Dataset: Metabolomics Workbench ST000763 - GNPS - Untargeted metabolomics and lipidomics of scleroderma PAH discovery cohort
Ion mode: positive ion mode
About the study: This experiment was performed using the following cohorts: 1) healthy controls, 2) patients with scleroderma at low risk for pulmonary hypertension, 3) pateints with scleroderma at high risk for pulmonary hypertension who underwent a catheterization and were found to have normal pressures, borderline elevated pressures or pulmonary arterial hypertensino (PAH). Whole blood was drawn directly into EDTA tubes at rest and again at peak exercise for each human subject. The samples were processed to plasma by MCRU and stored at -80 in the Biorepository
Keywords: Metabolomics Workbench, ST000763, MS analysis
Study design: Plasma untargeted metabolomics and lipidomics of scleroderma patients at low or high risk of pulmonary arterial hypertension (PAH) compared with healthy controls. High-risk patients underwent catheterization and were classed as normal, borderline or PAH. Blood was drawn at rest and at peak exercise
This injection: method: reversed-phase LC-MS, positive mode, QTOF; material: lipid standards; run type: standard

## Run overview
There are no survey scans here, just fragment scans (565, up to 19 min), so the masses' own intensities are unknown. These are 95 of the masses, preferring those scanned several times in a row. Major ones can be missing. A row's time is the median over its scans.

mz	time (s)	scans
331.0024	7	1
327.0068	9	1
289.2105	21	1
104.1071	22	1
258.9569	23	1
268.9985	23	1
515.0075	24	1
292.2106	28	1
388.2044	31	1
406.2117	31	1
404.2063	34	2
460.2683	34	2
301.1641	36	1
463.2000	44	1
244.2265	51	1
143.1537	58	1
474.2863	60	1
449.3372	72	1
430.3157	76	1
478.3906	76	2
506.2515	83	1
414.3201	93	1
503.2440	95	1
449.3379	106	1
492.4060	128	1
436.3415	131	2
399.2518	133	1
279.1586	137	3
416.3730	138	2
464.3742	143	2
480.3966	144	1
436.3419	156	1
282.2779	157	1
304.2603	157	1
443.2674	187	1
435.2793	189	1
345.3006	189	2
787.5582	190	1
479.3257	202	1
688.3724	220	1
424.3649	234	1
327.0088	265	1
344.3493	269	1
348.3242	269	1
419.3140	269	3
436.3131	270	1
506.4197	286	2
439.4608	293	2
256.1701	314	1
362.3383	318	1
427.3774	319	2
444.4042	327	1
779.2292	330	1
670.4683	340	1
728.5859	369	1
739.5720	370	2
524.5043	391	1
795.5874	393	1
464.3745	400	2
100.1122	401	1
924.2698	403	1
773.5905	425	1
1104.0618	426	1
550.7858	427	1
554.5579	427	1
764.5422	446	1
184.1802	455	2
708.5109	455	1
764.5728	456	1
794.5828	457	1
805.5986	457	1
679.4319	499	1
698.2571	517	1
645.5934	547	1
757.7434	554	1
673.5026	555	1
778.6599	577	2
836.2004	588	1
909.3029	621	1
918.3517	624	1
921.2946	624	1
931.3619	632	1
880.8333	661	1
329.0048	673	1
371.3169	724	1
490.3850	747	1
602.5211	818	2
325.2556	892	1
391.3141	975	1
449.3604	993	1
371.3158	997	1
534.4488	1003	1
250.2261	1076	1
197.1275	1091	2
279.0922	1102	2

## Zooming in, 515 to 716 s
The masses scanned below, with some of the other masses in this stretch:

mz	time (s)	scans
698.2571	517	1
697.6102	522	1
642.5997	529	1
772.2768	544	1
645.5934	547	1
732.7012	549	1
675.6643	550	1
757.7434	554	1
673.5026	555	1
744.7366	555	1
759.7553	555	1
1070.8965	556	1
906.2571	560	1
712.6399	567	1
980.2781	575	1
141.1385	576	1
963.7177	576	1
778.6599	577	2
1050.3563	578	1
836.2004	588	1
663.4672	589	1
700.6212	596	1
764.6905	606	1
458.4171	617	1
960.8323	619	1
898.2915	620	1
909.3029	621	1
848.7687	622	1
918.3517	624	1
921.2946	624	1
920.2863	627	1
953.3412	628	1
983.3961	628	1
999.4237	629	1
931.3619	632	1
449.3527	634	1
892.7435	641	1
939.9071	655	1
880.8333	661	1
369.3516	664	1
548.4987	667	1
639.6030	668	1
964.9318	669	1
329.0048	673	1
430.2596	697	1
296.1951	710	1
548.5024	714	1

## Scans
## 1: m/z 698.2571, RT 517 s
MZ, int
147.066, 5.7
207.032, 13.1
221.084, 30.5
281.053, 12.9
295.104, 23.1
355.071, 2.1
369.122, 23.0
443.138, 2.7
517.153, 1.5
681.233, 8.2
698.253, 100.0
Likely siloxane background ion.

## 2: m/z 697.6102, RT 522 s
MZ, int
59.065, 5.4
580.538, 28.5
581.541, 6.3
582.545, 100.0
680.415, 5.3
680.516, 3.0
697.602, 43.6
Likely inorganic or metal-containing ion.

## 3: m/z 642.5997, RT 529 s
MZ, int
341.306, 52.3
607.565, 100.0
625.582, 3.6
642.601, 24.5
Ion formula probably C39H80NO5+.
Peak assignments:
  341.306 = C21H41O3+
  607.565 = C39H75O4+ loss of H2O + NH3
  642.601 = C39H80NO5+ (precursor)

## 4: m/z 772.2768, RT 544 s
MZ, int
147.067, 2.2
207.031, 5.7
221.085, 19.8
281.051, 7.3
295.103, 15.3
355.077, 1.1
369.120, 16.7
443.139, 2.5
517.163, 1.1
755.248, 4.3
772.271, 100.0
Likely siloxane background ion.

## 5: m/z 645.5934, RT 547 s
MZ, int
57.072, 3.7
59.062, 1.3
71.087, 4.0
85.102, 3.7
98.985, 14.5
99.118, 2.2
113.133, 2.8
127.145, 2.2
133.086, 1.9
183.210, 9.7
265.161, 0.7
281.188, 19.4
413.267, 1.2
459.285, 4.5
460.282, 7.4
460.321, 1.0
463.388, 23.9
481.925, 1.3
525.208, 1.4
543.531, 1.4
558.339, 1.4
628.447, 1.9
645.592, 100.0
Ion C39H82O4P+, likely [M+H]+ of C39H81O4P; structure open. Likely class: Organic phosphoric acids and derivatives. A better scan would help confirm this.
Peak assignments:
  85.102 = C6H13+
  98.985 = H4O4P+
  99.118 = C7H15+
  113.133 = C8H17+
  183.210 = C13H27+
  281.188 = C13H30O4P+
  645.592 = C39H82O4P+ (precursor)
Ranked candidates for C39H81O4P [M+H]+:
  11% tritridecyl phosphate, CCCCCCCCCCCCCOP(=O)(OCCCCCCCCCCCCC)OCCCCCCCCCCCCC
  10% tris(11-methyldodecyl) phosphate, CC(C)CCCCCCCCCCOP(=O)(OCCCCCCCCCCC(C)C)OCCCCCCCCCCC(C)C
  10% tris(10,10-dimethylundecyl) phosphate, CC(C)(C)CCCCCCCCCOP(=O)(OCCCCCCCCCC(C)(C)C)OCCCCCCCCCC(C)(C)C
  3% tris(2,3,3-trimethyldecan-2-yl) phosphate, CCCCCCCC(C)(C)C(C)(C)OP(=O)(OC(C)(C)C(C)(C)CCCCCCC)OC(C)(C)C(C)(C)CCCCCCC
  66% other

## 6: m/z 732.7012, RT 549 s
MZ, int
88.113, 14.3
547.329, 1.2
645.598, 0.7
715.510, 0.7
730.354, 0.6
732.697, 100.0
Fragments with one fitting formula: 88.113 C5H14N+. Ranked ion formulas (unconfirmed): C51H90NO+ 0.50.

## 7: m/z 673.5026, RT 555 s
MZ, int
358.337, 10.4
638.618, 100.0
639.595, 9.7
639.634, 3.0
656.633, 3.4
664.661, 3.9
Likely inorganic or metal-containing ion.

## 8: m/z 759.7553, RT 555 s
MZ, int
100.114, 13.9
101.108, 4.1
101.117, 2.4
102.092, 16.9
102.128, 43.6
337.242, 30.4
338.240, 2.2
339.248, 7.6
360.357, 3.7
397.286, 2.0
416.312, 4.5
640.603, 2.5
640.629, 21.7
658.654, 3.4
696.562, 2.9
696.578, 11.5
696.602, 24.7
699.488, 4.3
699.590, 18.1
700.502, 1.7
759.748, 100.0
Fragments with one fitting formula: 102.128 C6H16N+, 102.092 C5H12NO+, 101.108 C5H13N2+.

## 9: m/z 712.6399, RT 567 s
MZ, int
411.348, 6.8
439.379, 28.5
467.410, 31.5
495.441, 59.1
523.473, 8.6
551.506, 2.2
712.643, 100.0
Ion formula probably C43H86NO6+.
Peak assignments:
  411.348 = C25H47O4+
  439.379 = C27H51O4+
  467.410 = C29H55O4+
  495.441 = C31H59O4+
  523.473 = C33H63O4+
  712.643 = C43H86NO6+ (precursor)

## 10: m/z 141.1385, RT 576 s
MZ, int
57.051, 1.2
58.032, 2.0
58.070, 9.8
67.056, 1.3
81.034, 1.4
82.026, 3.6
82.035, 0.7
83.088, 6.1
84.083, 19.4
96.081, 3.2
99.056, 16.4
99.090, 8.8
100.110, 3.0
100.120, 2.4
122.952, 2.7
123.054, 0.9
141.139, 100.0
Ion formula probably C8H17N2+. This spectrum alone may not be enough to confirm it.

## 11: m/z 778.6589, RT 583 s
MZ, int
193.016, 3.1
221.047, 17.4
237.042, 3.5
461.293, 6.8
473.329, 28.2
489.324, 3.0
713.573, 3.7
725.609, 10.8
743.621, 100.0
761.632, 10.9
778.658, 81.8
Neutral losses: NH3 to 761.632, H2O + NH3 to 743.621.

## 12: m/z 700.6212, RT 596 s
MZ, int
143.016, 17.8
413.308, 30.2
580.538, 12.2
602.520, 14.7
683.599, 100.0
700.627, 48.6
[M+NH4]+ of C42H82O4S; a weak lead is octadecyl 3-(3-octadecoxy-3-oxopropyl)sulfanylpropanoate, CCCCCCCCCCCCCCCCCCOC(=O)CCSCCC(=O)OCCCCCCCCCCCCCCCCCC or something close to it.
Peak assignments:
  143.016 = C6H7O2S+
  602.520 = C35H72NO4S+ loss of C7H14
  683.599 = C42H83O4S+ loss of NH3
  700.627 = C42H86NO4S+ (precursor)

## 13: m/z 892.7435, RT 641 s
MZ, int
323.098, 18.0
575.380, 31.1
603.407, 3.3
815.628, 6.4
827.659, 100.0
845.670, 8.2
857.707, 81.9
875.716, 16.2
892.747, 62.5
Neutral losses: NH3 to 875.716, H2O + NH3 to 857.707.

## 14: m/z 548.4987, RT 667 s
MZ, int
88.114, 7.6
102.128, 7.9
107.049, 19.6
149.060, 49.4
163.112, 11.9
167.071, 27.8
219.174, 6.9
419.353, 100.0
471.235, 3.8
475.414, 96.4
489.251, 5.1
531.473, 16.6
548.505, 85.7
Likely Irganox 1076, CCCCCCCCCCCCCCCCCCOC(=O)CCc1cc(C(C)(C)C)c(O)c(C(C)(C)C)c1 or a close isomer (C35H62O3, [M+NH4]+). Likely class: Fatty Acyls.
Peak assignments:
  107.049 = C7H7O+
  149.060 = C9H9O2+
  163.112 = C11H15O+
  167.071 = C9H11O3+
  219.174 = C15H23O+
  419.353 = C27H47O3+
  475.414 = C31H55O3+ loss of C4H11N
  548.505 = C35H66NO3+ (precursor)
Ranked candidates for C35H62O3 [M+NH4]+:
  45% Irganox 1076, CCCCCCCCCCCCCCCCCCOC(=O)CCc1cc(C(C)(C)C)c(O)c(C(C)(C)C)c1
  3% octadecyl 3-(2,3-ditert-butyl-4-hydroxyphenyl)propanoate, CCCCCCCCCCCCCCCCCCOC(=O)CCc1ccc(O)c(C(C)(C)C)c1C(C)(C)C
  52% other

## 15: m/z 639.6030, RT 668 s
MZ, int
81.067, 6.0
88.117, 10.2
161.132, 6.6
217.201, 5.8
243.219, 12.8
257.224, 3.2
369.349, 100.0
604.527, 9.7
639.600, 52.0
Ranked ion formulas (unconfirmed): C39H79N2O4+ 0.42.

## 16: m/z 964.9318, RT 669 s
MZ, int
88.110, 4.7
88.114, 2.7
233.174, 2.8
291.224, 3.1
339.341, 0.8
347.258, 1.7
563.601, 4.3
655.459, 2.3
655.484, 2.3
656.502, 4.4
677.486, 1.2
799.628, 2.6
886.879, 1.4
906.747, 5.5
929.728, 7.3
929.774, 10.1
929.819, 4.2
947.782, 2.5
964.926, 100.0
Ion formula probably C61H122NO6+. A better scan would help confirm this.

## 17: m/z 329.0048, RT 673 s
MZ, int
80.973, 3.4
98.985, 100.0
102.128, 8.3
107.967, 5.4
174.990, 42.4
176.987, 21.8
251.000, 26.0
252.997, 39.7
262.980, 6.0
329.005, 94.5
Fragments with one fitting formula: 102.128 C6H16N+. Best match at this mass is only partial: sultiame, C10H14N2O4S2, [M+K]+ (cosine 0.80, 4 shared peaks).

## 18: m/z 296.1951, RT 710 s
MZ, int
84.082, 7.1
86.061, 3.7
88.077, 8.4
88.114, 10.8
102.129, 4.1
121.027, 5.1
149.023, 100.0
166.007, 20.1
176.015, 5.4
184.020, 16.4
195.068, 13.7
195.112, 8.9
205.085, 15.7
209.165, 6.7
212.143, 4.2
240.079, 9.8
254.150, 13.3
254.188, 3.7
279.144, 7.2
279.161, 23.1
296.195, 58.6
Neutral losses: C3H6 to 254.150. Fragments with one fitting formula: 88.077 C4H10NO+, 84.082 C5H10N+.

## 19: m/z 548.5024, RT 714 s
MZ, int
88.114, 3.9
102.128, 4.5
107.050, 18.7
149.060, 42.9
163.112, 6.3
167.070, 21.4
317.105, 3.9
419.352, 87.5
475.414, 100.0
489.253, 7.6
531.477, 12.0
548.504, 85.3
Likely Irganox 1076, CCCCCCCCCCCCCCCCCCOC(=O)CCc1cc(C(C)(C)C)c(O)c(C(C)(C)C)c1 or a close isomer (C35H62O3, [M+NH4]+). Likely class: Fatty Acyls.
Peak assignments:
  107.050 = C7H7O+
  149.060 = C9H9O2+
  163.112 = C11H15O+
  167.070 = C9H11O3+
  419.352 = C27H47O3+
  475.414 = C31H55O3+ loss of C4H11N
  531.477 = C35H63O3+ loss of NH3
  548.504 = C35H66NO3+ (precursor)
Ranked candidates for C35H62O3 [M+NH4]+:
  45% Irganox 1076, CCCCCCCCCCCCCCCCCCOC(=O)CCc1cc(C(C)(C)C)c(O)c(C(C)(C)C)c1
  3% octadecyl 3-(2,3-ditert-butyl-4-hydroxyphenyl)propanoate, CCCCCCCCCCCCCCCCCCOC(=O)CCc1ccc(O)c(C(C)(C)C)c1C(C)(C)C
  52% other

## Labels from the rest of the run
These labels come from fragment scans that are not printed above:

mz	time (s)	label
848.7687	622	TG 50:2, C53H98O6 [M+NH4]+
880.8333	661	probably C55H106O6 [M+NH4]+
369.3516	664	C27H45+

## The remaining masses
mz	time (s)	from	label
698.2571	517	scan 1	probably a siloxane background ion
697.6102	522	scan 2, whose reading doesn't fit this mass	not assigned
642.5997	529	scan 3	tentatively C39H80NO5+
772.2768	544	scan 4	probably a siloxane background ion
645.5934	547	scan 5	probably C39H81O4P [M+H]+
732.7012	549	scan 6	not assigned
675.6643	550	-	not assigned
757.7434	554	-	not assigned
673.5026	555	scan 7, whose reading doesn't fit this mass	not assigned
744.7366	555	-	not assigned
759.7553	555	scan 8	not assigned
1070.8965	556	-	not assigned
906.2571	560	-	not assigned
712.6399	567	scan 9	tentatively C43H86NO6+
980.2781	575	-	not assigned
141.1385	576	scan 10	tentatively C8H17N2+
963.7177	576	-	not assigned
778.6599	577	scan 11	not assigned
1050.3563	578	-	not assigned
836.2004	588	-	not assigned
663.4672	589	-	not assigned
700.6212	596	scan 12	tentatively octadecyl 3-(3-octadecoxy-3-oxopropyl)sulfanylpropanoate or an isomer, C42H82O4S [M+NH4]+, usually a lab contaminant
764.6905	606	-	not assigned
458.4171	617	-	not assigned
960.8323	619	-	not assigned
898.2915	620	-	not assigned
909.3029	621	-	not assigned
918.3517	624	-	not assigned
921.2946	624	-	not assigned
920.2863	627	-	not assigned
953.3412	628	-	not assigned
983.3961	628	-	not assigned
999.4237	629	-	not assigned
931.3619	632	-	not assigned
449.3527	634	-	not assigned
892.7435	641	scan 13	not assigned
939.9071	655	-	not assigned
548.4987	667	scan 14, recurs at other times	likely Irganox 1076 or an isomer, C35H62O3 [M+NH4]+, usually a lab contaminant (perhaps background, or a peak's tail)
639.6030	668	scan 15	not assigned
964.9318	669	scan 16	tentatively C61H122NO6+
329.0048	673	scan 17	not assigned
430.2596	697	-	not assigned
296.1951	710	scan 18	not assigned
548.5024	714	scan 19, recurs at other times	likely Irganox 1076 or an isomer, C35H62O3 [M+NH4]+, usually a lab contaminant (perhaps background, or a peak's tail)